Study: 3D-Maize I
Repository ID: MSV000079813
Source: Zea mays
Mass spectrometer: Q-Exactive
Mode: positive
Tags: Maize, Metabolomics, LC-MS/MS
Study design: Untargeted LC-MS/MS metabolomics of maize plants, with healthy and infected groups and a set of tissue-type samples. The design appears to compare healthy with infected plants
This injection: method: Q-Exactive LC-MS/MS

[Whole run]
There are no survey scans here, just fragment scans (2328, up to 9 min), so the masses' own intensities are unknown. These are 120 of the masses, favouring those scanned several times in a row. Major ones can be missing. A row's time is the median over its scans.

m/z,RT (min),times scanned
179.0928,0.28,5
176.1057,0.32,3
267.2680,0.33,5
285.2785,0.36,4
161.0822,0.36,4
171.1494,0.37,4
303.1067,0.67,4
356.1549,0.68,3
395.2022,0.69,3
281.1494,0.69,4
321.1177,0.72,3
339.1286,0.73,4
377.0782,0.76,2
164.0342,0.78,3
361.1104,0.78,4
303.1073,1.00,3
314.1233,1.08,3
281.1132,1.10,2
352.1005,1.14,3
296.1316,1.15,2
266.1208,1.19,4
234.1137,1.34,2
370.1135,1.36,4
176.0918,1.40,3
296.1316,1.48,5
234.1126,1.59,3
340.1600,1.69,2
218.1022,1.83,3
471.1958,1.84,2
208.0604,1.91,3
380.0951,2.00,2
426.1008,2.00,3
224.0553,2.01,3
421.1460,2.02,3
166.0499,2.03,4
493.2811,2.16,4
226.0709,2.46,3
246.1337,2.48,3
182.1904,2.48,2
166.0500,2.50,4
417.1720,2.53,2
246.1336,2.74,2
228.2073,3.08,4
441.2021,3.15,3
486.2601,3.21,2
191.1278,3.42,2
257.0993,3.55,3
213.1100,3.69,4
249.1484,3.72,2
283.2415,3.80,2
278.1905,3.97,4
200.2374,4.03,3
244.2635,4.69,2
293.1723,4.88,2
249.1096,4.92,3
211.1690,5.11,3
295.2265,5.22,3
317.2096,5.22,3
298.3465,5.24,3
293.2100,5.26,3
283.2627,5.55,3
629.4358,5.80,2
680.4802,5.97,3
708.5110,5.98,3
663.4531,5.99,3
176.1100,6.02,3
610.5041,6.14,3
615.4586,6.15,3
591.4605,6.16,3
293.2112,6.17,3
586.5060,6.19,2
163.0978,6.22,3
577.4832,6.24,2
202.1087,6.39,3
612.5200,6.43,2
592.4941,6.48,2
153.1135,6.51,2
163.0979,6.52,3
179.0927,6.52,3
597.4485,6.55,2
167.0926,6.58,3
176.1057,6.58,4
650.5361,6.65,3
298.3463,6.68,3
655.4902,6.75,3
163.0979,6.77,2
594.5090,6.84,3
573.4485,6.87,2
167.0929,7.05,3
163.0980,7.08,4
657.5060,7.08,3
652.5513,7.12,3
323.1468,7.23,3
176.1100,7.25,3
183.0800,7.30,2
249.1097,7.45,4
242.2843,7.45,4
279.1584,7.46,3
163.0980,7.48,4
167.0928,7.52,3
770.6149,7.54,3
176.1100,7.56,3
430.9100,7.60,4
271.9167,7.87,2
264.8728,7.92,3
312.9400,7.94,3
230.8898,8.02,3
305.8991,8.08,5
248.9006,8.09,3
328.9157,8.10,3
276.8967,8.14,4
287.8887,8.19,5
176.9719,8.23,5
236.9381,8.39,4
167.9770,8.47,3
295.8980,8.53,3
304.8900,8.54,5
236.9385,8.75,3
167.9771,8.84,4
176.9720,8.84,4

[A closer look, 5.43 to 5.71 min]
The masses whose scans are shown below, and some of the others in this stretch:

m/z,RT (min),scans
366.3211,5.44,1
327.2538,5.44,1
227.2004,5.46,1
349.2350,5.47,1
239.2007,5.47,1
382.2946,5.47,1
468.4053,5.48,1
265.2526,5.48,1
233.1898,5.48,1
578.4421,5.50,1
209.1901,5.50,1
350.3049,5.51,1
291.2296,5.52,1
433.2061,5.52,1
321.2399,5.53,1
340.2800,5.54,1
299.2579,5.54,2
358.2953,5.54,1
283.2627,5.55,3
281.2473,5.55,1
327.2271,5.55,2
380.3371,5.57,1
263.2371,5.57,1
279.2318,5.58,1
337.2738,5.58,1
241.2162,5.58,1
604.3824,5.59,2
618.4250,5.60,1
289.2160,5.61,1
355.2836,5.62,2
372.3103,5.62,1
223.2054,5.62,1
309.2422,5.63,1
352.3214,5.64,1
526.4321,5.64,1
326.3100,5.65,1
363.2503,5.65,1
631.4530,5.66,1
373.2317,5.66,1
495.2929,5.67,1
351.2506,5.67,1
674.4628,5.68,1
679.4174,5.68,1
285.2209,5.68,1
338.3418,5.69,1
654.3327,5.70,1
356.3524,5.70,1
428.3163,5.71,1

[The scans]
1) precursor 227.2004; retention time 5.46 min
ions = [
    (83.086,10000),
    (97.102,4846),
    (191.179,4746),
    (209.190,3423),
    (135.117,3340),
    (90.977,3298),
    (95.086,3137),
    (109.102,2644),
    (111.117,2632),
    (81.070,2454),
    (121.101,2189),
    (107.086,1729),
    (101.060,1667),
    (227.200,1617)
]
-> Likely formula C14H26O2 ([M+H]+, ion C14H27O2+). Confidence 0.96.
Structure candidates, most likely first:
delta-Tetradecalactone, CCCCCCCCCC1CCCC(=O)O1 as [M+H]+ 0.25
gamma-Tetradecalactone, CCCCCCCCCCC1CCC(=O)O1 as [M+H]+ 0.07
hydroxytetradecanoate, CCCCCCCCCCCC(O)CC(=O)O as [M+H-H2O]+ 0.06
other 0.62
Assigned peaks:
81.070: C6H9+ loss of C8H18O2
83.086: C6H11+ loss of C8H16O2
95.086: C7H11+ loss of C7H16O2
97.102: C7H13+ loss of C7H14O2
101.060: C5H9O2+ loss of C9H18
107.086: C8H11+
109.102: C8H13+ loss of C6H14O2
111.117: C8H15+ loss of C6H12O2
121.101: C9H13+
191.179: C14H23+ loss of 2 H2O
209.190: C14H25O+ loss of H2O
227.200: C14H27O2+ (precursor)

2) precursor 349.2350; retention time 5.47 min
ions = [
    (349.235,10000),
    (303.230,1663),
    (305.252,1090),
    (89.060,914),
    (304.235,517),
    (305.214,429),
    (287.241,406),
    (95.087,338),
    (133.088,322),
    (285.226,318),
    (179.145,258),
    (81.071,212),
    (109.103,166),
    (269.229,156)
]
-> Likely formula C19H34O4 ([M+Na]+, ion C19H34NaO4+).

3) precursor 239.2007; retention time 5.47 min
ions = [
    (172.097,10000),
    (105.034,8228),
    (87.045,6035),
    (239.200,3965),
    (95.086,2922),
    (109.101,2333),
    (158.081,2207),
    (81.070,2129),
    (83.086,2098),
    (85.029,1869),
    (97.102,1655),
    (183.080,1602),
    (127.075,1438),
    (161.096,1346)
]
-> Ion formula C15H27O2+; adduct and structure open.

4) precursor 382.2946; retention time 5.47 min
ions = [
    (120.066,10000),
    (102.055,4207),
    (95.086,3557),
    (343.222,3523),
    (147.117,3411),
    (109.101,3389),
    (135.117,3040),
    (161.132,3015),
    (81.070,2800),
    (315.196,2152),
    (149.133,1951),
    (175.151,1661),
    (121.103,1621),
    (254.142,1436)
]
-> Ion formula C22H40NO4+; adduct and structure open. Confidence 1.00.
Assigned peaks:
81.070: C6H9+
95.086: C7H11+
102.055: C4H8NO2+
109.101: C8H13+
120.066: C4H10NO3+
135.117: C10H15+
147.117: C11H15+
149.133: C11H17+
161.132: C12H17+

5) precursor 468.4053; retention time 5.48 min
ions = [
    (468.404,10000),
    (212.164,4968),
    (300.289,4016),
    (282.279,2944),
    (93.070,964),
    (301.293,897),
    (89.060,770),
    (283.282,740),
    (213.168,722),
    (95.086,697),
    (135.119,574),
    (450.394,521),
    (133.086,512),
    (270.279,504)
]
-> Probably Cer 28:2;O3, C28H53NO4, as [M+H]+. Confidence 0.77.
Assigned peaks:
93.070: C7H9+
95.086: C7H11+
212.164: C12H22NO2+
270.279: C17H36NO+ loss of C11H18O3
282.279: C18H36NO+ loss of C10H18O3
300.289: C18H38NO2+ loss of C10H16O2
450.394: C28H52NO3+ loss of H2O
468.404: C28H54NO4+ (precursor)

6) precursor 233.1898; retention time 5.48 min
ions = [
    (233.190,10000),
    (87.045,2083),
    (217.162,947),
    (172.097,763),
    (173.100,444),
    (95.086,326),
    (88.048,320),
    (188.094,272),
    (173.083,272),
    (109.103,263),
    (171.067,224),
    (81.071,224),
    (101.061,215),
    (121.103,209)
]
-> Ion formula C16H25O+; adduct and structure open. This scan alone may not settle the call.

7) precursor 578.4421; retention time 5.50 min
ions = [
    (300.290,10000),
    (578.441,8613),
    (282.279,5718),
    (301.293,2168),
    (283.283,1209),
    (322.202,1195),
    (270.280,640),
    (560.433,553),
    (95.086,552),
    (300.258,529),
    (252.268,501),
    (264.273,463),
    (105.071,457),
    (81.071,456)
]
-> Ion formula probably C34H60NO6+. Confidence 0.60.
Assigned peaks:
95.086: C7H11+
270.280: C17H36NO+
282.279: C18H36NO+
300.290: C18H38NO2+
322.202: C18H28NO4+
560.433: C34H58NO5+ loss of H2O
578.441: C34H60NO6+ (precursor)

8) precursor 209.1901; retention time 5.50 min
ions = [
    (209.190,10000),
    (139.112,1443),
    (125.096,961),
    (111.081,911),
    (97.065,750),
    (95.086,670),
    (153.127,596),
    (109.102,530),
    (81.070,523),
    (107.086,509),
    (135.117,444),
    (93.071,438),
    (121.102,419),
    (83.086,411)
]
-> Appears at about the same time as scan 1, and the two masses fit one molecule, C14H26O2, as [M+H]+ there and [M+H-H2O]+ here. The ion is then C14H25O+.
Assigned peaks:
81.070: C6H9+ loss of C8H16O
83.086: C6H11+ loss of C8H14O
95.086: C7H11+ loss of C7H14O
97.065: C6H9O+ loss of C8H16
107.086: C8H11+ loss of C6H14O
109.102: C8H13+ loss of C6H12O
111.081: C7H11O+ loss of C7H14
121.102: C9H13+ loss of C5H12O
125.096: C8H13O+ loss of C6H12
135.117: C10H15+ loss of C4H10O
139.112: C9H15O+ loss of C5H10
153.127: C10H17O+ loss of C4H8
209.190: C14H25O+ (precursor)

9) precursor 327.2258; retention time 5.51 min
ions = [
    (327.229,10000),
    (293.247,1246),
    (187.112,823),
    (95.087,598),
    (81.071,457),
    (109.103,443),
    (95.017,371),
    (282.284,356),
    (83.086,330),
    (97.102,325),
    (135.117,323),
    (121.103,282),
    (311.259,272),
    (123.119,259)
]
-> Low-mass fragments fit 97.102 C7H13+, 83.086 C6H11+.

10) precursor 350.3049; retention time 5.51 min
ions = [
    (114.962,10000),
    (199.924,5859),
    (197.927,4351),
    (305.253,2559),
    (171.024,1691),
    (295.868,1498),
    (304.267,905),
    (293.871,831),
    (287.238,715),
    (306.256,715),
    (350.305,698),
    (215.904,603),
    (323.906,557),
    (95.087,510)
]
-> Likely formula C22H36O2 ([M+NH4]+, ion C22H40NO2+). Much of the strong signal is not assigned to this ion.

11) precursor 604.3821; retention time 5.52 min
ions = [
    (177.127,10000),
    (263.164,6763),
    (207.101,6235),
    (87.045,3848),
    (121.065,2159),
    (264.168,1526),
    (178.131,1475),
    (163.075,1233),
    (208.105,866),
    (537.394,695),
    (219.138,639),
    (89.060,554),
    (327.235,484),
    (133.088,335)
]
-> [M+NH4]+ of C34H50O8, probably Cc1cc(CCC(=O)OCCOCCOCCOC(=O)CCc2cc(C)c(O)c(C(C)(C)C)c2)cc(C(C)(C)C)c1O. Confidence 0.85.
Structure candidates for C34H50O8 [M+NH4]+, most likely first:
Cc1cc(CCC(=O)OCCOCCOCCOC(=O)CCc2cc(C)c(O)c(C(C)(C)C)c2)cc(C(C)(C)C)c1O 0.85
other 0.15
Assigned peaks:
87.045: C4H7O2+
121.065: C8H9O+
163.075: C10H11O2+
177.127: C12H17O+ (*Cc1cc(C)c(O)c(C(C)(C)C)c1)
207.101: C12H15O3+
263.164: C16H23O3+ (*CCOC(=O)CCc1cc(C)c(O)c(C(C)(C)C)c1)

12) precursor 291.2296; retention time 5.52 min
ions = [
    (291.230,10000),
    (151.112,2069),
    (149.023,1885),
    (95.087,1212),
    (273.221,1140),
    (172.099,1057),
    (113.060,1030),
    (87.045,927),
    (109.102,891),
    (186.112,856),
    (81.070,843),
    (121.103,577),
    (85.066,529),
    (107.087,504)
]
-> Ion formula C17H32NaO2+; adduct and structure open. Another ion of the same compound would help confirm this.

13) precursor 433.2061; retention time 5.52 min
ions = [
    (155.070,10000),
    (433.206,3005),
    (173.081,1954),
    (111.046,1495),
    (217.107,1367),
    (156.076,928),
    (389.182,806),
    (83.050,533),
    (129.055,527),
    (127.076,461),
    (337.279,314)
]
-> Tentatively 1,4,7,14,17,20-hexaoxacyclohexacosane-8,13,21,26-tetrone, O=C1CCCCC(=O)OCCOCCOC(=O)CCCCC(=O)OCCOCCO1 (C20H32O10, [M+H]+). Confidence 0.66.
Structure candidates for C20H32O10 [M+H]+, most likely first:
1,4,7,14,17,20-hexaoxacyclohexacosane-8,13,21,26-tetrone, O=C1CCCCC(=O)OCCOCCOC(=O)CCCCC(=O)OCCOCCO1 0.66
other 0.34
Assigned peaks:
127.076: C7H11O2+
129.055: C6H9O3+
155.070: C8H11O3+
173.081: C8H13O4+
217.107: C10H17O5+
389.182: C18H29O9+ loss of C2H4O
433.206: C20H33O10+ (precursor)

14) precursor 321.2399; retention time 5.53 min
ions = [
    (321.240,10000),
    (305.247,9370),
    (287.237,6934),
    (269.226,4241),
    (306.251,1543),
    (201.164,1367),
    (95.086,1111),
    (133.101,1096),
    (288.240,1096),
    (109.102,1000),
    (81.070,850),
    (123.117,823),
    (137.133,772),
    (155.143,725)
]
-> Ion formula probably C18H34NaO3+.

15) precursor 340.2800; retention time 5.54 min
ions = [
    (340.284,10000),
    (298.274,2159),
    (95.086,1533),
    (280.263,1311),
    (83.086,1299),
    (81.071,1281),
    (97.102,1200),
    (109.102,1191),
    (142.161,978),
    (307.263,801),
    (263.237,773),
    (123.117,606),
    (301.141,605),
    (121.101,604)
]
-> Low-mass fragments fit 123.117 C9H15+, 121.101 C9H13+, 109.102 C8H13+, 97.102 C7H13+, 95.086 C7H11+, 83.086 C6H11+.

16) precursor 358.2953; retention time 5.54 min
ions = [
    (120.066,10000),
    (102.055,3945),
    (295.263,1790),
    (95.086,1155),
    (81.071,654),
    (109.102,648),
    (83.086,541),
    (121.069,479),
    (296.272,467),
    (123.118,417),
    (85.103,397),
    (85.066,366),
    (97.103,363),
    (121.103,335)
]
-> Ion formula C20H40NO4+; adduct and structure open. Confidence 1.00.
Assigned peaks:
83.086: C6H11+
95.086: C7H11+
102.055: C4H8NO2+
109.102: C8H13+
120.066: C4H10NO3+

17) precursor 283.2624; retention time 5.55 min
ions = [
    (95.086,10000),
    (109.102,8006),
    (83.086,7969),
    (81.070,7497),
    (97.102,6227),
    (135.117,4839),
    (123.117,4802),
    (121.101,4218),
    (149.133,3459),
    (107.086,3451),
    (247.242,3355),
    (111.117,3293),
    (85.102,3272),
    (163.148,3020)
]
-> Likely formula C18H34O2 ([M+H]+, ion C18H35O2+). Confidence 0.86.
Assigned peaks:
81.070: C6H9+
83.086: C6H11+
85.102: C6H13+ loss of C12H22O2
95.086: C7H11+ loss of C11H24O2
97.102: C7H13+ loss of C11H22O2
107.086: C8H11+
109.102: C8H13+ loss of C10H22O2
111.117: C8H15+ loss of C10H20O2
121.101: C9H13+
123.117: C9H15+ loss of C9H20O2
135.117: C10H15+
149.133: C11H17+
247.242: C18H31+ loss of 2 H2O

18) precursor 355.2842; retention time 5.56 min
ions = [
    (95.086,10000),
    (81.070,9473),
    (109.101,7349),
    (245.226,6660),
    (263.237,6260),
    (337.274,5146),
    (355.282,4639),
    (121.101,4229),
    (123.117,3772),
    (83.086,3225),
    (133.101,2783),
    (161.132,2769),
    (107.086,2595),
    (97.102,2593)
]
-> Likely formula C21H38O4 ([M+H]+, ion C21H39O4+). Confidence 0.95.
Assigned peaks:
81.070: C6H9+
83.086: C6H11+
95.086: C7H11+
97.102: C7H13+
107.086: C8H11+
109.101: C8H13+
121.101: C9H13+
123.117: C9H15+
133.101: C10H13+
161.132: C12H17+
245.226: C18H29+
263.237: C18H31O+ loss of C3H8O3
337.274: C21H37O3+ loss of H2O
355.282: C21H39O4+ (precursor)

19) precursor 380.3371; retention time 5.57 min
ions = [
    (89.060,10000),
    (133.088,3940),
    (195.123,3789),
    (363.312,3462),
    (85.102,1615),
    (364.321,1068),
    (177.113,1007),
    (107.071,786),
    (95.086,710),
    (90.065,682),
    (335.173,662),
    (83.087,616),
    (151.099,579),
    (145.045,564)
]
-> Ion formula C20H46NO5+; adduct and structure open. Another ion of the same compound would help confirm this. Confidence 0.97.
Assigned peaks:
85.102: C6H13+
95.086: C7H11+
107.071: C4H11O3+
195.123: C8H19O5+ loss of C12H27N
363.312: C20H43O5+ loss of NH3

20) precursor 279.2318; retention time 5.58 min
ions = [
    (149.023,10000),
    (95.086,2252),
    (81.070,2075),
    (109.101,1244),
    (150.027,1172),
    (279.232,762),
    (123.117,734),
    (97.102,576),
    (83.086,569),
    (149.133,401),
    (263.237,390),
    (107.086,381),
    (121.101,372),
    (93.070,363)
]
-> Ion formula C18H31O2+; adduct and structure open. Much of the strong signal is not assigned to this ion.

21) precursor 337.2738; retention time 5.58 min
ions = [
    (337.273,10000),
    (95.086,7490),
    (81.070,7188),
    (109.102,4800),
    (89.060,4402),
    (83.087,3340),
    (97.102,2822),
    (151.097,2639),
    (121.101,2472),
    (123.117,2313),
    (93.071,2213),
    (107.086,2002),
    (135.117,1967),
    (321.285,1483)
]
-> Appears at about the same time as scan 18, and the two masses fit one molecule, C21H38O4, as [M+H]+ there and [M+H-H2O]+ here. Tentatively the lipid MG 18:2 (C21H38O4, [M+H-H2O]+). Confidence 0.57.
Assigned peaks:
81.070: C6H9+
95.086: C7H11+
97.102: C7H13+
107.086: C8H11+
109.102: C8H13+
121.101: C9H13+
123.117: C9H15+
135.117: C10H15+
337.273: C21H37O3+ (precursor)

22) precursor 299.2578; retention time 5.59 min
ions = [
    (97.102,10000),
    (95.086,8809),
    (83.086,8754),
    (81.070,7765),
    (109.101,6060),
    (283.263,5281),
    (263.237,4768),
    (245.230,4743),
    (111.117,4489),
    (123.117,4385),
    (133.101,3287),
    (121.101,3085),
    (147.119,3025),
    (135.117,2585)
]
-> Likely formula C18H34O3 ([M+H]+, ion C18H35O3+). Confidence 0.79.
Structure candidates for C18H34O3 [M+H]+, most likely first:
FA 18:1+1O, CCCCCCCCC1OC1CCCCCCCC(=O)O 0.31
10-Oxooctadecanoic acid, CCCCCCCCC(=O)CCCCCCCCC(=O)O 0.05
12-Oxooctadecanoic acid, CCCCCCC(=O)CCCCCCCCCCC(=O)O 0.04
other 0.60
Assigned peaks:
81.070: C6H9+
83.086: C6H11+
95.086: C7H11+
97.102: C7H13+
109.101: C8H13+ loss of C10H22O3
111.117: C8H15+ loss of C10H20O3
121.101: C9H13+
123.117: C9H15+ loss of C9H20O3
133.101: C10H13+
135.117: C10H15+
263.237: C18H31O+ loss of 2 H2O

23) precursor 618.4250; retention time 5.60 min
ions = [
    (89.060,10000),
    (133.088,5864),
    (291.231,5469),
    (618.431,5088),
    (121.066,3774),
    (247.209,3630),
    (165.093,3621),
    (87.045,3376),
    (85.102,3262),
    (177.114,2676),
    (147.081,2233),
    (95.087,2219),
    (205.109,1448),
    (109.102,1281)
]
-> Low-mass fragments fit 109.102 C8H13+, 89.060 C4H9O2+. Possible markers: 89.060 (polyethylene glycol unit).

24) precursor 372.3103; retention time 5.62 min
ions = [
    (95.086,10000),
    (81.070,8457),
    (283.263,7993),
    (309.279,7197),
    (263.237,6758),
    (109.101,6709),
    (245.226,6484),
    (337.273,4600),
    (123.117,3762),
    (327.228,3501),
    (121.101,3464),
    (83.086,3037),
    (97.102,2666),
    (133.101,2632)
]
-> Appears at about the same time as scan 21, and together they fit one molecule, C21H38O4, as [M+H-H2O]+ there and [M+NH4]+ here. That would make the ion C21H42NO4+.
Assigned peaks:
81.070: C6H9+
83.086: C6H11+
95.086: C7H11+
97.102: C7H13+
109.101: C8H13+
121.101: C9H13+
123.117: C9H15+
133.101: C10H13+
245.226: C18H29+
283.263: C18H35O2+ loss of C3H7NO2
309.279: C20H37O2+ loss of CH5NO2
337.273: C21H37O3+ loss of H2O + NH3

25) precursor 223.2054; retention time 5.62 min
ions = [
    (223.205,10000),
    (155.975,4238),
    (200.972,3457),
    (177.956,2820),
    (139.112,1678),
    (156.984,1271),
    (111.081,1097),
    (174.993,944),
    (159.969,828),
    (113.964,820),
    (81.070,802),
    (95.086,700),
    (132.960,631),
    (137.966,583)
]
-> Likely formula C15H26O ([M+H]+, ion C15H27O+).

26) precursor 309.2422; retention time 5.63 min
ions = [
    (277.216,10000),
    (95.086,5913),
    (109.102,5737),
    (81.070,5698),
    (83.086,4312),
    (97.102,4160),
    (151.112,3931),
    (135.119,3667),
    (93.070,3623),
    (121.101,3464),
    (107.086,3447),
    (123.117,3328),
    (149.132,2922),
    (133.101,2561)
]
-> Probably FA 18:3;O methyl ester, C19H32O3, as [M+H]+. Confidence 0.72.
Assigned peaks:
81.070: C6H9+
83.086: C6H11+
93.070: C7H9+
95.086: C7H11+
97.102: C7H13+
107.086: C8H11+
109.102: C8H13+
121.101: C9H13+ loss of C10H20O3
123.117: C9H15+ loss of C10H18O3
133.101: C10H13+ loss of C9H20O3
149.132: C11H17+ loss of C8H16O3
151.112: C10H15O+ loss of C9H18O2
277.216: C18H29O2+ loss of CH4O

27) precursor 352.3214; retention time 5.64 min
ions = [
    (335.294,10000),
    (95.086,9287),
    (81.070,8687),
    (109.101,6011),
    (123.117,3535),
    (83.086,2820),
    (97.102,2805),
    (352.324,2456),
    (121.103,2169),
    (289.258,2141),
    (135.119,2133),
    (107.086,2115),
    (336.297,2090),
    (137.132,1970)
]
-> Tentatively the lipid FA 22:3 (C22H38O2, [M+NH4]+). Confidence 0.54.
Assigned peaks:
81.070: C6H9+
83.086: C6H11+
95.086: C7H11+
97.102: C7H13+
107.086: C8H11+
109.101: C8H13+
123.117: C9H15+
137.132: C10H17+
335.294: C22H39O2+ loss of NH3
352.324: C22H42NO2+ (precursor)

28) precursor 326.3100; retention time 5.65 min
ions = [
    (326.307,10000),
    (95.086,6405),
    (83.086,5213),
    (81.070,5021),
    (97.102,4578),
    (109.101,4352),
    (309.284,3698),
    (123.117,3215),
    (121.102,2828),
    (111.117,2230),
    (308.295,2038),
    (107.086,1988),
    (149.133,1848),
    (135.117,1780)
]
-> Neutral losses: NH3 to 309.284. Low-mass fragments fit 123.117 C9H15+, 121.102 C9H13+, 111.117 C8H15+, 109.101 C8H13+, 107.086 C8H11+, 97.102 C7H13+, 95.086 C7H11+, 83.086 C6H11+, 81.070 C6H9+.

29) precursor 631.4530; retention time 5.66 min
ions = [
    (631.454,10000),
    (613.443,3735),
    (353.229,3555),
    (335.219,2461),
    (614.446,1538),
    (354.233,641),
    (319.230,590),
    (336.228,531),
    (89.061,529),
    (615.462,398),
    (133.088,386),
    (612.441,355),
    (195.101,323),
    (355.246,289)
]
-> Likely formula C36H64O7 ([M+Na]+, ion C36H64NaO7+). Confidence 0.93. Class: Fatty Acyls.
Assigned peaks:
195.101: C9H16NaO3+
335.219: C18H32NaO4+
353.229: C18H34NaO5+
355.246: C18H36NaO5+
613.443: C36H62NaO6+ loss of H2O
631.454: C36H64NaO7+ (precursor)

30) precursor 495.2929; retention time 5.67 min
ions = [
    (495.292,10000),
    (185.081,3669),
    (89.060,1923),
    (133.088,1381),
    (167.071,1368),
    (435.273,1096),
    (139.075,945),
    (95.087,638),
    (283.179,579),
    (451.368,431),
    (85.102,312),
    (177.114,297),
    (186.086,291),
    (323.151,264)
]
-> Ion formula probably C25H44NaO8+. This scan alone may not settle the call. Confidence 0.72.
Assigned peaks:
85.102: C6H13+
89.060: C4H9O2+
139.075: C8H11O2+
167.071: C9H11O3+
177.114: C8H17O4+
185.081: C9H13O4+
435.273: C23H40NaO6+ loss of C2H4O2
495.292: C25H44NaO8+ (precursor)

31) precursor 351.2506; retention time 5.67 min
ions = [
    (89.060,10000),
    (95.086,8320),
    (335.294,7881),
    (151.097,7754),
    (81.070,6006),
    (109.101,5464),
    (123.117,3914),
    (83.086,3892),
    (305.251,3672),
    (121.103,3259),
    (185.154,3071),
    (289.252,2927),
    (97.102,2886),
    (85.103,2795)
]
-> Low-mass fragments fit 123.117 C9H15+, 109.101 C8H13+, 97.102 C7H13+, 95.086 C7H11+, 89.060 C4H9O2+, 83.086 C6H11+, 81.070 C6H9+. Possible markers: 89.060 (polyethylene glycol unit).

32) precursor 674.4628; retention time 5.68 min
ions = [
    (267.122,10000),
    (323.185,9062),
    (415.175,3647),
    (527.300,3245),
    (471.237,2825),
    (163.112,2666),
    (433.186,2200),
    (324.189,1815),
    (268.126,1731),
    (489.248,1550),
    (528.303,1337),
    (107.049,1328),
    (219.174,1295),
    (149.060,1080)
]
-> [M+NH4]+ of C39H60O8, probably CC(C)(C)c1cc(CCC(=O)OCC(CO)(CO)COC(=O)CCc2cc(C(C)(C)C)c(O)c(C(C)(C)C)c2)cc(C(C)(C)C)c1O. Confidence 0.76.
Structure candidates for C39H60O8 [M+NH4]+, most likely first:
CC(C)(C)c1cc(CCC(=O)OCC(CO)(CO)COC(=O)CCc2cc(C(C)(C)C)c(O)c(C(C)(C)C)c2)cc(C(C)(C)C)c1O 0.76
other 0.24
Assigned peaks:
107.049: C7H7O+ hydroxybenzyl
149.060: C9H9O2+
163.112: C11H15O+
219.174: C15H23O+ (*Cc1cc(C(C)(C)C)c(O)c(C(C)(C)C)c1)
267.122: C14H19O5+
323.185: C18H27O5+
433.186: C23H29O8+
489.248: C27H37O8+ loss of C12H27N

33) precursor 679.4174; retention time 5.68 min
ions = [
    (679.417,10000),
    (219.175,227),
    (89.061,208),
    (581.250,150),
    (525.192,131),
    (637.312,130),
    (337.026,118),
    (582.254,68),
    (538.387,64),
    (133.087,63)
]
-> Comes out with scan 32, and the two masses fit one molecule, C39H60O8, as [M+NH4]+ there and [M+Na]+ here. That would make the ion C39H60NaO8+.

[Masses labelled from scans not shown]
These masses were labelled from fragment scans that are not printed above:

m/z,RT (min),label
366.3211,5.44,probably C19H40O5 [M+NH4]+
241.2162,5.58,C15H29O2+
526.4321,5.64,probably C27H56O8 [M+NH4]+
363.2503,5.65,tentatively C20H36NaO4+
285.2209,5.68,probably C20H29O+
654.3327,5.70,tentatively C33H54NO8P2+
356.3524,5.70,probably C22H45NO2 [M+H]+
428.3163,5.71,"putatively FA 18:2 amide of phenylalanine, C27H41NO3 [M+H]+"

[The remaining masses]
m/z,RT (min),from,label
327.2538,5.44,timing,probably [M+H]+ of the molecule that gives 349.2350 (C19H34O4)
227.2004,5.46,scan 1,probably C14H26O2 [M+H]+
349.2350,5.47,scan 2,probably C19H34O4 [M+Na]+
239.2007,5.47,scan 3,probably C15H27O2+
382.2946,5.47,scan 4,C22H40NO4+
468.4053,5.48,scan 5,"likely Cer 28:2;O3, C28H53NO4 [M+H]+"
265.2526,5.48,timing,probably [M+H-H2O]+ of the molecule that gives 283.2627 (C18H34O2)
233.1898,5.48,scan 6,probably C16H25O+
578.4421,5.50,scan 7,tentatively C34H60NO6+
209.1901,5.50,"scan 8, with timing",probably [M+H-H2O]+ of the molecule that gives 227.2004 (C14H26O2)
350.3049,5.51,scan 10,probably C22H36O2 [M+NH4]+ (the spectrum may be mixed)
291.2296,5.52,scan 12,probably C17H32NaO2+
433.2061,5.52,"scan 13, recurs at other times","tentatively 1,4,7,14,17,20-hexaoxacyclohexacosane-8,13,21,26-tetrone, C20H32O10 [M+H]+, usually a lab contaminant (perhaps background, or a peak's tail)"
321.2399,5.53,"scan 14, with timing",probably [M+Na]+ of the molecule that gives 299.2579 (C18H34O3)
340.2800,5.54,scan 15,not assigned
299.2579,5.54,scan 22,probably C18H34O3 [M+H]+
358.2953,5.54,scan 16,C20H40NO4+
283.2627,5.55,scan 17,probably C18H34O2 [M+H]+
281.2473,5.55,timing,probably [M+H-H2O]+ of the molecule that gives 299.2579 (C18H34O3)
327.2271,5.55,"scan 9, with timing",probably [M+2Na-H]+ of the molecule that gives 283.2627 (C18H34O2)
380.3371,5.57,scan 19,probably C20H46NO5+
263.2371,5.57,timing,probably [M+H-2H2O]+ of the molecule that gives 299.2579 (C18H34O3)
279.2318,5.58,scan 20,probably C18H31O2+ (the spectrum may be mixed)
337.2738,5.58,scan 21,"tentatively MG 18:2, C21H38O4 [M+H-H2O]+"
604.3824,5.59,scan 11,"likely Cc1cc(CCC(=O)OCCOCCOCCOC(=O)CCc2cc(C)c(O)c(C(C)(C)C)c2)cc(C(C)(C)C)c1O, C34H50O8 [M+NH4]+, usually a lab contaminant"
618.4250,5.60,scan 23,not assigned
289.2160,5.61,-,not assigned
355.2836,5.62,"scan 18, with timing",probably [M+H]+ of the molecule that gives 337.2738 (tentatively MG 18:2)
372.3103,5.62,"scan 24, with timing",probably [M+NH4]+ of the molecule that gives 337.2738 (tentatively MG 18:2)
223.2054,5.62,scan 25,probably C15H26O [M+H]+
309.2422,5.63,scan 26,"likely FA 18:3;O methyl ester, C19H32O3 [M+H]+"
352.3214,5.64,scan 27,"tentatively FA 22:3, C22H38O2 [M+NH4]+"
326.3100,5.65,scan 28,not assigned
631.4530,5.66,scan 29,probably C36H64O7 [M+Na]+
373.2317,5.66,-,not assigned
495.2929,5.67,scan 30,tentatively C25H44NaO8+
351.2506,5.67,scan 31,not assigned
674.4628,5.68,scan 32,"likely CC(C)(C)c1cc(CCC(=O)OCC(CO)(CO)COC(=O)CCc2cc(C(C)(C)C)c(O)c(C(C)(C)C)c2)cc(C(C)(C)C)c1O, C39H60O8 [M+NH4]+, usually a lab contaminant"
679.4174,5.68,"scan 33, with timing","probably [M+Na]+ of the molecule that gives 674.4628 (C39H60O8), usually a lab contaminant"
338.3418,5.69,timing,probably [M+H-H2O]+ of the molecule that gives 356.3524 (C22H45NO2)

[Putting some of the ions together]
- At 5.46 min, 2 masses probably come from one molecule, C14H26O2: 227.2004 [M+H]+ and 209.1901 [M+H-H2O]+.
- At 5.47 min, 2 masses probably come from one molecule, C19H34O4: 349.2350 [M+Na]+ and 327.2538 [M+H]+.
- At 5.54 min, 4 masses probably come from one molecule, C18H34O3: 299.2579 [M+H]+, 321.2399 [M+Na]+, 281.2473 [M+H-H2O]+ and 263.2371 [M+H-2H2O]+.
- At 5.55 min, 3 masses probably come from one molecule, C18H34O2: 283.2627 [M+H]+, 265.2526 [M+H-H2O]+ and 327.2271 [M+2Na-H]+.
- At 5.58 min, 3 masses probably come from one molecule, tentatively MG 18:2 (C21H38O4): 337.2738 [M+H-H2O]+, 355.2836 [M+H]+ and 372.3103 [M+NH4]+.
- At 5.68 min, 2 masses probably come from one molecule, likely CC(C)(C)c1cc(CCC(=O)OCC(CO)(CO)COC(=O)CCc2cc(C(C)(C)C)c(O)c(C(C)(C)C)c2)cc(C(C)(C)C)c1O (C39H60O8), usually a lab contaminant: 674.4628 [M+NH4]+ and 679.4174 [M+Na]+.
- At 5.70 min, 2 masses probably come from one molecule, C22H45NO2: 356.3524 [M+H]+ and 338.3418 [M+H-H2O]+.